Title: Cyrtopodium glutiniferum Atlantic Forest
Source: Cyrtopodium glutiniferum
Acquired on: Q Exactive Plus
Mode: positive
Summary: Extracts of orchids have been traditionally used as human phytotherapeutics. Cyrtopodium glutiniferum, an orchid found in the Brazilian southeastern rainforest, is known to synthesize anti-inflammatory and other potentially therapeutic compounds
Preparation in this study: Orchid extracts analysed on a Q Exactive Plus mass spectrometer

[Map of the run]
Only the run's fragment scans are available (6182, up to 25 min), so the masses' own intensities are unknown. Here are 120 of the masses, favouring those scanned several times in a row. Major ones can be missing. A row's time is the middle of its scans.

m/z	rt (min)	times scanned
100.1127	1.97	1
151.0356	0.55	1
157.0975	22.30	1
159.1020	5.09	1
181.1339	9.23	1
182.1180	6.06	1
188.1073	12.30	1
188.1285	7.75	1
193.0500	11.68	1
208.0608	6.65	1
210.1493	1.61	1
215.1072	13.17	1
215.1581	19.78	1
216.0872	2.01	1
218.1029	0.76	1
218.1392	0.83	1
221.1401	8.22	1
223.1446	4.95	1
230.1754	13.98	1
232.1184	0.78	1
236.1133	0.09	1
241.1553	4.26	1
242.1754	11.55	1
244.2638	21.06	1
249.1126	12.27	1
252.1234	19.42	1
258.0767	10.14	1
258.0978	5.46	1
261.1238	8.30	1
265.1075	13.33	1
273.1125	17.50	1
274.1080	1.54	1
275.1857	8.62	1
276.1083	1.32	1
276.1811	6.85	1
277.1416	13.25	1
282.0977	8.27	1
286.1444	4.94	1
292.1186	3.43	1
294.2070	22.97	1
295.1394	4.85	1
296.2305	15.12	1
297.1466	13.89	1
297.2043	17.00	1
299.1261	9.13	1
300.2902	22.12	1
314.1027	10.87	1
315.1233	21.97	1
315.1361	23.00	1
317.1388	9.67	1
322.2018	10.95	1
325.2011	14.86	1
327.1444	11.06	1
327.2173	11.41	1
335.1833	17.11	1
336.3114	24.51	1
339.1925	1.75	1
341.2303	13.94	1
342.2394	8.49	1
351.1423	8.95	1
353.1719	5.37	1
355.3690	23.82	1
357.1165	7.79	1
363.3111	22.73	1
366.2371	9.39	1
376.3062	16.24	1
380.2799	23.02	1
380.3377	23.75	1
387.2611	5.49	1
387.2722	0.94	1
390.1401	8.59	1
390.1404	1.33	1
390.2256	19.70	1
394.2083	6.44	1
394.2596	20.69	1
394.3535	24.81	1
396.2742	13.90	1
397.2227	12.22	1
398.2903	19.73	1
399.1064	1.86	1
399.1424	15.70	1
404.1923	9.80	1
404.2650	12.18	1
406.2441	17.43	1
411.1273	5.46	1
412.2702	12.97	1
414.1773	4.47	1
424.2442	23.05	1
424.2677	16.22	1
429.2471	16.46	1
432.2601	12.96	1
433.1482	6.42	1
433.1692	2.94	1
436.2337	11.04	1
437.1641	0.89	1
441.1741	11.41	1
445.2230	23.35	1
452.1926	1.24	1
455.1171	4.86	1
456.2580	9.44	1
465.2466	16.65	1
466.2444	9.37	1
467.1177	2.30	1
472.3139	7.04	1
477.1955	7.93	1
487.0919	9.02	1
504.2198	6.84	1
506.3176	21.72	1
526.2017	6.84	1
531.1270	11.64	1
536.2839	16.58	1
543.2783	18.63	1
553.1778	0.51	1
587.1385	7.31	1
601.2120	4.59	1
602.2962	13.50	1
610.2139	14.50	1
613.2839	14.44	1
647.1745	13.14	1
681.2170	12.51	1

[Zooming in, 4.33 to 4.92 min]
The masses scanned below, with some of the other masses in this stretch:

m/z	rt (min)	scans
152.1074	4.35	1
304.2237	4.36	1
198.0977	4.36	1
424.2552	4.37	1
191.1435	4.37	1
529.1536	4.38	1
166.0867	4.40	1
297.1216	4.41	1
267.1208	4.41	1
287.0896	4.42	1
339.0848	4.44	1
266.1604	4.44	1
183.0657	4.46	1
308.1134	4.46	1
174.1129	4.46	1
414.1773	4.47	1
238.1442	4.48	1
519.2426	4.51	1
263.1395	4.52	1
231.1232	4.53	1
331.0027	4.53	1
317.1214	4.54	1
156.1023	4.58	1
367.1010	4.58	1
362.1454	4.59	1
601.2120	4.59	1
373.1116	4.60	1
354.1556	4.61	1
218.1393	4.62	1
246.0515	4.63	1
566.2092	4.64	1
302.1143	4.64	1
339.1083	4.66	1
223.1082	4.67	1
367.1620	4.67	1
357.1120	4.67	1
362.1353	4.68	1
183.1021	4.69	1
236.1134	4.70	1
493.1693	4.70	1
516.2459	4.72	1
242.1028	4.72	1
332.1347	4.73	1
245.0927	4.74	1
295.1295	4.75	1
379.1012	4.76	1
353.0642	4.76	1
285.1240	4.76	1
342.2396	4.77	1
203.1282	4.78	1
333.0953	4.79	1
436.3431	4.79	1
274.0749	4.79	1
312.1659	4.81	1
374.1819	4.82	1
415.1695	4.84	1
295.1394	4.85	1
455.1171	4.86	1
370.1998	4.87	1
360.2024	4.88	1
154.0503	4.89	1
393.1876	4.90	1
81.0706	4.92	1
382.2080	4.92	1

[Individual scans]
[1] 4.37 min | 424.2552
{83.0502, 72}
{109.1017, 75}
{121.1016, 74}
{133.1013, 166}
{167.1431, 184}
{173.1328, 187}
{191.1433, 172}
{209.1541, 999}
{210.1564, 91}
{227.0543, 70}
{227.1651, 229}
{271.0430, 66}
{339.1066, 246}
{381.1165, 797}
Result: C19H38NO9+; most likely C19H34O9 as [M+NH4]+. No structure assigned. Confidence 0.99.
Fragment ions:
- m/z 83.0502 C5H7O+
- m/z 109.1017 C8H13+
- m/z 121.1016 C9H13+
- m/z 133.1013 C10H13+
- m/z 167.1431 C11H19O+
- m/z 173.1328 C13H17+
- m/z 191.1433 C13H19O+
- m/z 209.1541 C13H21O2+
- m/z 227.1651 C13H23O3+

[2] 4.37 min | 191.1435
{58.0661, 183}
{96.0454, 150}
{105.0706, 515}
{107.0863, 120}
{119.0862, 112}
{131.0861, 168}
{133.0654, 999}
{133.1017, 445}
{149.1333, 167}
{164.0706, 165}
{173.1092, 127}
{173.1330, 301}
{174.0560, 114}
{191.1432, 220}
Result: The ion is C13H19O+. Confidence 1.00.
Fragment ions:
- m/z 105.0706 C8H9+ loss of C5H10O
- m/z 107.0863 C8H11+ loss of C5H8O
- m/z 119.0862 C9H11+ loss of C4H8O
- m/z 131.0861 C10H11+ loss of C3H8O
- m/z 133.0654 C9H9O+ loss of C4H10
- m/z 133.1017 C10H13+ loss of C3H6O
- m/z 149.1333 C11H17+ loss of C2H2O
- m/z 173.1330 C13H17+ loss of H2O
- m/z 191.1432 C13H19O+ precursor

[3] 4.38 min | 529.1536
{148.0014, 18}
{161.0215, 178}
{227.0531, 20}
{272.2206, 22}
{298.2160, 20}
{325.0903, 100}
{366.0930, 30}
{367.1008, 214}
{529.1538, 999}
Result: C21H30NaO14+; most likely C21H30O14 as [M+Na]+. No structure assigned. Confidence 0.98. Class: Organooxygen compounds.
Fragment ions:
- m/z 161.0215 C7H6NaO3+
- m/z 227.0531 C8H12NaO6+
- m/z 325.0903 C13H18NaO8+
- m/z 366.0930 C15H19NaO9+•
- m/z 367.1008 C15H20NaO9+
- m/z 529.1538 C21H30NaO14+ precursor

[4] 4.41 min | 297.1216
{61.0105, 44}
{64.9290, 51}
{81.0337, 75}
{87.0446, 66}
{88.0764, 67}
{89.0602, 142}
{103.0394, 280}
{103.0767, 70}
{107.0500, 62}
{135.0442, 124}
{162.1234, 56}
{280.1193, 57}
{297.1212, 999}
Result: By mass alone: 107.0500 C7H7O+, 103.0394 C4H7O3+, 89.0602 C4H9O2+, 88.0764 C4H10NO+, 87.0446 C4H7O2+, 81.0337 C5H5O+. Commonly read as 89.0602 (polyethylene glycol unit), though other structures fit.

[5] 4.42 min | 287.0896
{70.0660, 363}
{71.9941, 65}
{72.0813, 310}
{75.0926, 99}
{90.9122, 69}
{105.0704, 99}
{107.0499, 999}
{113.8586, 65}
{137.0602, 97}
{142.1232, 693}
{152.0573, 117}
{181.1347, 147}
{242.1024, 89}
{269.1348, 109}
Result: By mass alone: 142.1232 C8H16NO+, 107.0499 C7H7O+, 105.0704 C8H9+, 75.0926 C3H11N2+, 72.0813 C4H10N+, 70.0660 C4H8N+. Commonly read as 70.0660 (proline immonium), though other structures fit. Ranked ion formulas (unconfirmed): C12H19N2O2S2+ 0.08.

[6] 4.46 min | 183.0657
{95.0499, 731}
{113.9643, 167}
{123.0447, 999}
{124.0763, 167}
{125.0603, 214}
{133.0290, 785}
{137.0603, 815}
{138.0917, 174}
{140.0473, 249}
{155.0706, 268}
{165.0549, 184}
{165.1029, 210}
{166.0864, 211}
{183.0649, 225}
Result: The ion is C9H11O4+. Confidence 1.00.
Chance of each structure for C9H10O4 [M+H]+:
- Syringaldehyde, COc1cc(C=O)cc(OC)c1O 0.15
- 2-hydroxy-4,6-dimethoxybenzaldehyde, COc1cc(O)c(C=O)c(OC)c1 0.09
- CC(=O)OC1C(=O)OC2C=CCC21 0.06
- not listed 0.70
Fragment ions:
- m/z 95.0499 C6H7O+ loss of C3H4O3
- m/z 123.0447 C7H7O2+ loss of C2H4O2
- m/z 125.0603 C7H9O2+ loss of C2H2O2
- m/z 133.0290 C8H5O2+
- m/z 137.0603 C8H9O2+ loss of CH2O2
- m/z 140.0473 C7H8O3+•
- m/z 155.0706 C8H11O3+ loss of CO
- m/z 165.0549 C9H9O3+ loss of H2O
- m/z 183.0649 C9H11O4+ precursor

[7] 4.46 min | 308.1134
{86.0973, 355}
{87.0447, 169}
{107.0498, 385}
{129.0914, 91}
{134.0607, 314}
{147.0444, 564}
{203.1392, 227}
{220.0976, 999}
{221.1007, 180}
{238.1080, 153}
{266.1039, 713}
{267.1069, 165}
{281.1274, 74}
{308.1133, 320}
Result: The ion is C15H18NO6+. Confidence 0.92.
Fragment ions:
- m/z 86.0973 C5H12N+
- m/z 87.0447 C4H7O2+
- m/z 107.0498 C7H7O+
- m/z 129.0914 C7H13O2+
- m/z 134.0607 C8H8NO+
- m/z 147.0444 C9H7O2+
- m/z 220.0976 C12H14NO3+ loss of C3H4O3
- m/z 238.1080 C12H16NO4+ loss of C3H2O2
- m/z 266.1039 C13H16NO5+ loss of C2H2O
- m/z 308.1133 C15H18NO6+ precursor

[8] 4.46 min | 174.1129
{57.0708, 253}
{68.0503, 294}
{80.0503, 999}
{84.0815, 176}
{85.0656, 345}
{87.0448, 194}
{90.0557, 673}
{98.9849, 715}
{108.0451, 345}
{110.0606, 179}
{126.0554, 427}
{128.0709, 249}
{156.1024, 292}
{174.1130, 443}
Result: C8H16NO3+; most likely C8H15NO3 as [M+H]+. No structure assigned. Confidence 0.94.
Fragment ions:
- m/z 57.0708 C4H9+
- m/z 68.0503 C4H6N+
- m/z 80.0503 C5H6N+
- m/z 84.0815 C5H10N+ loss of C3H6O3
- m/z 85.0656 C5H9O+ loss of C3H7NO2
- m/z 87.0448 C4H7O2+ loss of C4H9NO
- m/z 90.0557 C3H8NO2+ loss of C5H8O
- m/z 108.0451 C6H6NO+
- m/z 110.0606 C6H8NO+
- m/z 126.0554 C6H8NO2+
- m/z 128.0709 C6H10NO2+ loss of C2H6O
- m/z 156.1024 C8H14NO2+ loss of H2O
- m/z 174.1130 C8H16NO3+ precursor

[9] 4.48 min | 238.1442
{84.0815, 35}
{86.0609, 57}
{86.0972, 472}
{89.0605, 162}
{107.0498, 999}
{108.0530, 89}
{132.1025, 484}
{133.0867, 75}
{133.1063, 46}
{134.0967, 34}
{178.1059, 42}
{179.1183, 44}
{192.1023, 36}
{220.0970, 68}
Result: C13H20NO3+; most likely C13H19NO3 as [M+H]+. No structure assigned. Confidence 0.98. Class: Carboxylic acids and derivatives.
Fragment ions:
- m/z 86.0609 C4H8NO+
- m/z 86.0972 C5H12N+
- m/z 107.0498 C7H7O+
- m/z 132.1025 C6H14NO2+

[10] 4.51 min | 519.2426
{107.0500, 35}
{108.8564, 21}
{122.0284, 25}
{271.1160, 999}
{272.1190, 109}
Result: Ranked ion formulas (unconfirmed): C22H40NaO12+ 0.33.

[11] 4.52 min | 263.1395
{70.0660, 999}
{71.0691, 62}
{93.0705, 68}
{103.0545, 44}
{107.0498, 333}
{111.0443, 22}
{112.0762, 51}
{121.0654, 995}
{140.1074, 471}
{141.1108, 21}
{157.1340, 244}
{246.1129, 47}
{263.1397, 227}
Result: The ion is C14H19N2O3+. Confidence 0.99. Class: Carboxylic acids and derivatives.
Fragment ions:
- m/z 70.0660 C4H8N+
- m/z 93.0705 C7H9+
- m/z 103.0545 C8H7+
- m/z 107.0498 C7H7O+
- m/z 112.0762 C6H10NO+
- m/z 121.0654 C8H9O+
- m/z 140.1074 C8H14NO+
- m/z 246.1129 C14H16NO3+ loss of NH3
- m/z 263.1397 C14H19N2O3+ precursor

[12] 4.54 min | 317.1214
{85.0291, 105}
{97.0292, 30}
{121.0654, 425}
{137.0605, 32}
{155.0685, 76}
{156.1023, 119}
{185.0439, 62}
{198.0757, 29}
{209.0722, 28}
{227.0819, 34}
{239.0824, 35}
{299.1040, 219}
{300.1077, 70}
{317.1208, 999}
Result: C12H22NaO8+; most likely C12H22O8 as [M+Na]+. No structure assigned. This ion alone may not settle the call. Confidence 0.92.
Fragment ions:
- m/z 85.0291 C4H5O2+
- m/z 97.0292 C5H5O2+
- m/z 121.0654 C8H9O+
- m/z 137.0605 C8H9O2+
- m/z 155.0685 C6H12NaO3+
- m/z 185.0439 C6H10NaO5+
- m/z 317.1208 C12H22NaO8+ precursor

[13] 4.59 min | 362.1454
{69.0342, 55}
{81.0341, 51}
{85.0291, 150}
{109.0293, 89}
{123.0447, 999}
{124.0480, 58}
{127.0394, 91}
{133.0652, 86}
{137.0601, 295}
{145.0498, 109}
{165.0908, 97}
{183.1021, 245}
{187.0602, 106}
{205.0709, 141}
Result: C15H24NO9+; most likely C15H20O9 as [M+NH4]+. No structure assigned. Confidence 0.99. Class: Organooxygen compounds.
Fragment ions:
- m/z 69.0342 C4H5O+
- m/z 81.0341 C5H5O+
- m/z 85.0291 C4H5O2+
- m/z 109.0293 C6H5O2+
- m/z 123.0447 C7H7O2+
- m/z 127.0394 C6H7O3+
- m/z 133.0652 C9H9O+
- m/z 137.0601 C8H9O2+
- m/z 145.0498 C6H9O4+
- m/z 183.1021 C10H15O3+
- m/z 187.0602 C8H11O5+
- m/z 205.0709 C8H13O6+

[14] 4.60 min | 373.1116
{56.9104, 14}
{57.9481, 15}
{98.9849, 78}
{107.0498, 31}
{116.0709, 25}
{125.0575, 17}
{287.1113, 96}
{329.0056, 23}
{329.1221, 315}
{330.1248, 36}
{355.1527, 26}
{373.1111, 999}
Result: C14H22NaO10+; most likely C14H22O10 as [M+Na]+. No structure assigned. Confidence 0.91.
Fragment ions:
- m/z 107.0498 C7H7O+
- m/z 125.0575 C5H10NaO2+
- m/z 287.1113 C11H20NaO7+ loss of C3H2O3
- m/z 329.1221 C13H22NaO8+ loss of CO2
- m/z 373.1111 C14H22NaO10+ precursor

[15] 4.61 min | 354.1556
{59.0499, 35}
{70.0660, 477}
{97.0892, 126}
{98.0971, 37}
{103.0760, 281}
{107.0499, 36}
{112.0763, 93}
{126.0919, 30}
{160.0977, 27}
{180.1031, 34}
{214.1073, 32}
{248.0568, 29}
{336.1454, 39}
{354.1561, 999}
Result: The ion is C17H24NO7+. Confidence 0.93.
Fragment ions:
- m/z 59.0499 C3H7O+
- m/z 70.0660 C4H8N+
- m/z 98.0971 C6H12N+
- m/z 103.0760 C5H11O2+
- m/z 107.0499 C7H7O+
- m/z 112.0763 C6H10NO+
- m/z 126.0919 C7H12NO+
- m/z 160.0977 C7H14NO3+
- m/z 180.1031 C10H14NO2+
- m/z 336.1454 C17H22NO6+ loss of H2O
- m/z 354.1561 C17H24NO7+ precursor

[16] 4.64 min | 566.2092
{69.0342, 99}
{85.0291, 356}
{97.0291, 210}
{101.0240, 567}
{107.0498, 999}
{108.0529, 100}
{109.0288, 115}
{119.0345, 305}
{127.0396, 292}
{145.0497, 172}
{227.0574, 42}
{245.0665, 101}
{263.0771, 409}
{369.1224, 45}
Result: C23H36NO15+; most likely C23H32O15 as [M+NH4]+. No structure assigned. Confidence 0.97. Class: Saccharolipids.
Fragment ions:
- m/z 69.0342 C4H5O+
- m/z 85.0291 C4H5O2+
- m/z 97.0291 C5H5O2+
- m/z 101.0240 C4H5O3+
- m/z 107.0498 C7H7O+
- m/z 109.0288 C6H5O2+
- m/z 119.0345 C4H7O4+
- m/z 127.0396 C6H7O3+
- m/z 145.0497 C6H9O4+
- m/z 245.0665 C10H13O7+
- m/z 263.0771 C10H15O8+

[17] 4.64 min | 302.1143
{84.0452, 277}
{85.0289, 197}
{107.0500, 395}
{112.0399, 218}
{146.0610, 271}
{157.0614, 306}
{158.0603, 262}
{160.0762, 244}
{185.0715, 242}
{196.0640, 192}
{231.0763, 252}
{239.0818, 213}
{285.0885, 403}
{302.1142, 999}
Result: The ion is C15H16N3O4+. Confidence 0.99.
Fragment ions:
- m/z 84.0452 C4H6NO+
- m/z 85.0289 C4H5O2+
- m/z 107.0500 C7H7O+
- m/z 112.0399 C5H6NO2+
- m/z 146.0610 C9H8NO+
- m/z 157.0614 C6H9N2O3+
- m/z 158.0603 C10H8NO+
- m/z 160.0762 C10H10NO+
- m/z 185.0715 C11H9N2O+
- m/z 196.0640 C12H8N2O+•
- m/z 285.0885 C15H13N2O4+ loss of NH3
- m/z 302.1142 C15H16N3O4+ precursor

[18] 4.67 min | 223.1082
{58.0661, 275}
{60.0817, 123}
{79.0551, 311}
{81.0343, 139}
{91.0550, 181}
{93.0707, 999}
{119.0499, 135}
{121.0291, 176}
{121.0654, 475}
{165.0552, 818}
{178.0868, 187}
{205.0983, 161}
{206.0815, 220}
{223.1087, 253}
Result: The ion is C11H15N2O3+. Confidence 0.98.
Fragment ions:
- m/z 58.0661 C3H8N+
- m/z 60.0817 C3H10N+
- m/z 79.0551 C6H7+
- m/z 81.0343 C5H5O+
- m/z 91.0550 C7H7+
- m/z 93.0707 C7H9+
- m/z 119.0499 C8H7O+
- m/z 121.0291 C7H5O2+
- m/z 121.0654 C8H9O+
- m/z 165.0552 C9H9O3+ loss of C2H6N2
- m/z 178.0868 C10H12NO2+ loss of CH3NO
- m/z 205.0983 C11H13N2O2+ loss of H2O
- m/z 206.0815 C11H12NO3+ loss of NH3
- m/z 223.1087 C11H15N2O3+ precursor

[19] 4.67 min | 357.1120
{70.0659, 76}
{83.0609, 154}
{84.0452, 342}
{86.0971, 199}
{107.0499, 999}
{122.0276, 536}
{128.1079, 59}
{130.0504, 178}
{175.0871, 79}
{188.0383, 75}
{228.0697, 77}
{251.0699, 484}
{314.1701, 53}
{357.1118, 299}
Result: C15H21N2O6S+; most likely C15H20N2O6S as [M+H]+. No structure assigned. Confidence 0.91. Class: Carboxylic acids and derivatives.
Fragment ions:
- m/z 70.0659 C4H8N+
- m/z 83.0609 C4H7N2+
- m/z 84.0452 C4H6NO+
- m/z 86.0971 C5H12N+
- m/z 107.0499 C7H7O+
- m/z 122.0276 C3H8NO2S+
- m/z 128.1079 C7H14NO+
- m/z 130.0504 C5H8NO3+
- m/z 175.0871 C10H11N2O+
- m/z 188.0383 C7H10NO3S+
- m/z 228.0697 C10H14NO3S+
- m/z 357.1118 C15H21N2O6S+ precursor

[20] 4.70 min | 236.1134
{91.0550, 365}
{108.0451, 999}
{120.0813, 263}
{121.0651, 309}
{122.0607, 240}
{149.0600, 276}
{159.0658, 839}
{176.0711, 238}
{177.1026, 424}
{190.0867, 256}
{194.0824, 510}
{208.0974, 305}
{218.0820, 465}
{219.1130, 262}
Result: The ion is C9H18NO6+. Confidence 0.95.
Chance of each structure for C9H14O6 [M+NH4]+:
- triacetin, CC(=O)OCC(COC(C)=O)OC(C)=O 0.10
- not listed 0.90
Fragment ions:
- m/z 91.0550 C7H7+
- m/z 108.0451 C6H6NO+
- m/z 120.0813 C8H10N+
- m/z 121.0651 C8H9O+
- m/z 122.0607 C7H8NO+
- m/z 159.0658 C7H11O4+ loss of C2H7NO2

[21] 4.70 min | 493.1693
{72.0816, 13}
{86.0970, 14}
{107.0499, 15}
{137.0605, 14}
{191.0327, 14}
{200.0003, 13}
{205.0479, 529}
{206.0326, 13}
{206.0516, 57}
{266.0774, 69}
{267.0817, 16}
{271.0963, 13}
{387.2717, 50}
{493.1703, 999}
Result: C22H30NaO11+; most likely C22H30O11 as [M+Na]+. No structure assigned. Confidence 0.93.
Chance of each structure for C22H30O11 [M+Na]+:
- COc1cc(C(O)C(CO)Oc2c(OC)cc(C(O)C(O)CO)cc2OC)cc(OC)c1O (in silico) 0.18
- not listed 0.82
Fragment ions:
- m/z 205.0479 C9H10NaO4+
- m/z 266.0774 C11H15NaO6+•
- m/z 493.1703 C22H30NaO11+ precursor

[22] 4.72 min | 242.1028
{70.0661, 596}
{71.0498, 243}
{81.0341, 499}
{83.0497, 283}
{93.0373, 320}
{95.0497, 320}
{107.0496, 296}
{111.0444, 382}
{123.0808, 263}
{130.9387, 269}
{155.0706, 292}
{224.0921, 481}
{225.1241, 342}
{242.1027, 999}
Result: The ion is C11H16NO5+. Confidence 0.99.
Fragment ions:
- m/z 70.0661 C4H8N+
- m/z 71.0498 C4H7O+
- m/z 81.0341 C5H5O+
- m/z 83.0497 C5H7O+
- m/z 95.0497 C6H7O+
- m/z 107.0496 C7H7O+
- m/z 111.0444 C6H7O2+
- m/z 123.0808 C8H11O+
- m/z 155.0706 C8H11O3+ loss of C3H5NO2
- m/z 224.0921 C11H14NO4+ loss of H2O
- m/z 242.1027 C11H16NO5+ precursor

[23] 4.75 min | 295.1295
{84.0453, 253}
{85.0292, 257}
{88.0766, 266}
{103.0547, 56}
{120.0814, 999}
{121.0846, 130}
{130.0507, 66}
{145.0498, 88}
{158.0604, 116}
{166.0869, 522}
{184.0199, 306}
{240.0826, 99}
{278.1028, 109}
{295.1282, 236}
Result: [M+H]+ of C14H18N2O5, probably Glutamylphenylalanine, NC(CCC(=O)NC(Cc1ccccc1)C(=O)O)C(=O)O. Confidence 0.79. Class: Carboxylic acids and derivatives.
Chance of each structure for C14H18N2O5 [M+H]+:
- Glutamylphenylalanine, NC(CCC(=O)NC(Cc1ccccc1)C(=O)O)C(=O)O 0.79
- not listed 0.21
Fragment ions:
- m/z 84.0453 C4H6NO+
- m/z 85.0292 C4H5O2+
- m/z 88.0766 C4H10NO+
- m/z 103.0547 C8H7+
- m/z 120.0814 C8H10N+ phenylalanine immonium
- m/z 130.0507 C5H8NO3+ from *C(=O)CCC(N)C(=O)O
- m/z 145.0498 C6H9O4+
- m/z 158.0604 C10H8NO+
- m/z 166.0869 C9H12NO2+ from *NC(Cc1ccccc1)C(=O)O
- m/z 295.1282 C14H19N2O5+ precursor

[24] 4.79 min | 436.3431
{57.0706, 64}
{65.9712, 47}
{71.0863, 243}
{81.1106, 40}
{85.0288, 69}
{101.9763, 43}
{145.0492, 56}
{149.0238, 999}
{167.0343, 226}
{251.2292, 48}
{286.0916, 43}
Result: C26H46NO4+; most likely C26H42O4 as [M+NH4]+. No structure assigned. Confidence 0.91. Class: Benzene and substituted derivatives.
Chance of each structure for C26H42O4 [M+NH4]+:
- Dinonyl phthalate, CCCCCCCCCOC(=O)c1ccccc1C(=O)OCCCCCCCCC 0.11
- Octyl decyl phthalate, CCCCCCCCCCOC(=O)c1ccccc1C(=O)OCCCCCCCC 0.05
- 1-O-heptyl 2-O-undecyl benzene-1,2-dicarboxylate, CCCCCCCCCCCOC(=O)c1ccccc1C(=O)OCCCCCCC 0.04
- bis(2-ethylheptyl) benzene-1,2-dicarboxylate, CCCCCC(CC)COC(=O)c1ccccc1C(=O)OCC(CC)CCCCC 0.03
- not listed 0.77
Fragment ions:
- m/z 57.0706 C4H9+
- m/z 71.0863 C5H11+
- m/z 85.0288 C4H5O2+
- m/z 149.0238 C8H5O3+
- m/z 167.0343 C8H7O4+

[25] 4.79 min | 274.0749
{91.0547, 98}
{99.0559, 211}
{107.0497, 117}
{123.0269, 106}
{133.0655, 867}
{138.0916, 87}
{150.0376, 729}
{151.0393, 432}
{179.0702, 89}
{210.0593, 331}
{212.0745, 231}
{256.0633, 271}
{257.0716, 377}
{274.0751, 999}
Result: Tentative composition C11H16NO5S+. Confidence 0.65.
Fragment ions:
- m/z 91.0547 C7H7+
- m/z 107.0497 C7H7O+
- m/z 123.0269 C7H7S+
- m/z 133.0655 C9H9O+
- m/z 138.0916 C8H12NO+
- m/z 150.0376 C8H8NS+
- m/z 151.0393 C8H7O3+
- m/z 210.0593 C10H12NO2S+ loss of CH2O2 + H2O
- m/z 212.0745 C10H14NO2S+ loss of CH2O3
- m/z 274.0751 C11H16NO5S+ precursor

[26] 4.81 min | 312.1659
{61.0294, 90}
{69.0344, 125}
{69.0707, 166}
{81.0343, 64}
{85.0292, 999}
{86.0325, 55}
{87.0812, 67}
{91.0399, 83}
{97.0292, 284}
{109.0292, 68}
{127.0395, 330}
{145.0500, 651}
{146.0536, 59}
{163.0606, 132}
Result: C12H26NO8+; most likely C12H22O8 as [M+NH4]+. No structure assigned. Confidence 0.98.
Fragment ions:
- m/z 61.0294 C2H5O2+
- m/z 69.0344 C4H5O+
- m/z 69.0707 C5H9+
- m/z 81.0343 C5H5O+
- m/z 85.0292 C4H5O2+
- m/z 87.0812 C5H11O+
- m/z 91.0399 C3H7O3+
- m/z 97.0292 C5H5O2+
- m/z 109.0292 C6H5O2+
- m/z 127.0395 C6H7O3+
- m/z 145.0500 C6H9O4+
- m/z 163.0606 C6H11O5+

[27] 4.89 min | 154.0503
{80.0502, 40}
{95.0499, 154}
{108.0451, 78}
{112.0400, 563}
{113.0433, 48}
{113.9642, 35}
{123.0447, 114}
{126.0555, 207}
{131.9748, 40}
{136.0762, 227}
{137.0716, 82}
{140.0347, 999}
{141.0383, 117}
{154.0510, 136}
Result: C7H8NO3+; most likely C7H7NO3 as [M+H]+. No structure assigned. Confidence 0.95.
Fragment ions:
- m/z 80.0502 C5H6N+ loss of C2H2O3
- m/z 95.0499 C6H7O+ loss of CHNO2
- m/z 108.0451 C6H6NO+ loss of CH2O2
- m/z 112.0400 C5H6NO2+ loss of C2H2O
- m/z 126.0555 C6H8NO2+ loss of CO
- m/z 140.0347 C6H6NO3+ loss of CH2
- m/z 154.0510 C7H8NO3+ precursor

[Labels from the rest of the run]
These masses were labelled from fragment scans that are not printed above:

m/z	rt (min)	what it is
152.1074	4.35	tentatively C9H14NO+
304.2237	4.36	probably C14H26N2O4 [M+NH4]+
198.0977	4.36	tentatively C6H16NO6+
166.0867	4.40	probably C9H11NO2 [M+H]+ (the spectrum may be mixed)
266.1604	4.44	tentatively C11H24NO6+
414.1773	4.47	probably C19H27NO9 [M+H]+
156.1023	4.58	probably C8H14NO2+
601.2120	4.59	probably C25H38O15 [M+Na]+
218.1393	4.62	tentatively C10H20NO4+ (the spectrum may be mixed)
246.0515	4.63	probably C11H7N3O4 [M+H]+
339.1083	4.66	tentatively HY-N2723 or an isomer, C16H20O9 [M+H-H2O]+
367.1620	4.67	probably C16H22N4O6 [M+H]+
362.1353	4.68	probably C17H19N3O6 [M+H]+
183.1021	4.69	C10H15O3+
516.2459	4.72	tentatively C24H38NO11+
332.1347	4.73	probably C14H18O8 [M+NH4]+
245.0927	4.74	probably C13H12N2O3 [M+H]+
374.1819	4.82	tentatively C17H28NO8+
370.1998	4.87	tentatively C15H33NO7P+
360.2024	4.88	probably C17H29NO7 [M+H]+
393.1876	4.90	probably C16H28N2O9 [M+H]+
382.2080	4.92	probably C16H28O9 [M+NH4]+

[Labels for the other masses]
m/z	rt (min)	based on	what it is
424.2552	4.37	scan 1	probably C19H34O9 [M+NH4]+
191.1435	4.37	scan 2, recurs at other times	C13H19O+ (perhaps background, or a peak's tail)
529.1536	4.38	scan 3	probably C21H30O14 [M+Na]+
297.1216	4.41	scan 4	unlabelled
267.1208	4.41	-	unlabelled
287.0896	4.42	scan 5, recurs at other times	unlabelled (perhaps background, or a peak's tail)
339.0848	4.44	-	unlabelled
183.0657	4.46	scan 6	C9H11O4+
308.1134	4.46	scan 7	C15H18NO6+
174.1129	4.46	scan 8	probably C8H15NO3 [M+H]+
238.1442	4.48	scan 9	probably C13H19NO3 [M+H]+
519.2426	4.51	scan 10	unlabelled
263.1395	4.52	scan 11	C14H19N2O3+
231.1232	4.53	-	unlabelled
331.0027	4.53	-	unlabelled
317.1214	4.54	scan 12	probably C12H22O8 [M+Na]+
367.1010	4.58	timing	probably [M+Na]+ of the molecule that gives 362.1454 (C15H20O9)
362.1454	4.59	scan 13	probably C15H20O9 [M+NH4]+
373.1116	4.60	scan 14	probably C14H22O10 [M+Na]+
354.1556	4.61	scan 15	C17H24NO7+
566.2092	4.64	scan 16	probably C23H32O15 [M+NH4]+
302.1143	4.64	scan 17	C15H16N3O4+
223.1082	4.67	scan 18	C11H15N2O3+
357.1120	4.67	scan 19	probably C15H20N2O6S [M+H]+
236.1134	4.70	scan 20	C9H18NO6+
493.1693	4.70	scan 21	probably C22H30O11 [M+Na]+
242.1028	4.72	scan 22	C11H16NO5+
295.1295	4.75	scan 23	likely Glutamylphenylalanine, C14H18N2O5 [M+H]+
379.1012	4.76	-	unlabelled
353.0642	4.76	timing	probably [M+K]+ of the molecule that gives 332.1347 (C14H18O8)
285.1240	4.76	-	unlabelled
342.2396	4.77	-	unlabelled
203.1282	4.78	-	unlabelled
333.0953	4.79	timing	probably [M+K]+ of the molecule that gives 312.1659 (C12H22O8)
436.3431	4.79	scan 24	probably C26H42O4 [M+NH4]+
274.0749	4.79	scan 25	tentatively C11H16NO5S+
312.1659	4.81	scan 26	probably C12H22O8 [M+NH4]+
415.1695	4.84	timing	probably [M+Na]+ of the molecule that gives 393.1876 (C16H28N2O9)
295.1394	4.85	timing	probably [M+H]+ of the molecule that gives 312.1659 (C12H22O8)
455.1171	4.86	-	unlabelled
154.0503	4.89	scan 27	probably C7H7NO3 [M+H]+
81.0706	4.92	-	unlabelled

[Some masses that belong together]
- At 4.59 min, 2 masses probably come from one molecule, C15H20O9: 362.1454 [M+NH4]+ and 367.1010 [M+Na]+.
- At 4.73 min, 2 masses probably come from one molecule, C14H18O8: 332.1347 [M+NH4]+ and 353.0642 [M+K]+.
- At 4.81 min, 3 masses probably come from one molecule, C12H22O8: 312.1659 [M+NH4]+, 295.1394 [M+H]+ and 333.0953 [M+K]+.
- At 4.90 min, 2 masses probably come from one molecule, C16H28N2O9: 393.1876 [M+H]+ and 415.1695 [M+Na]+.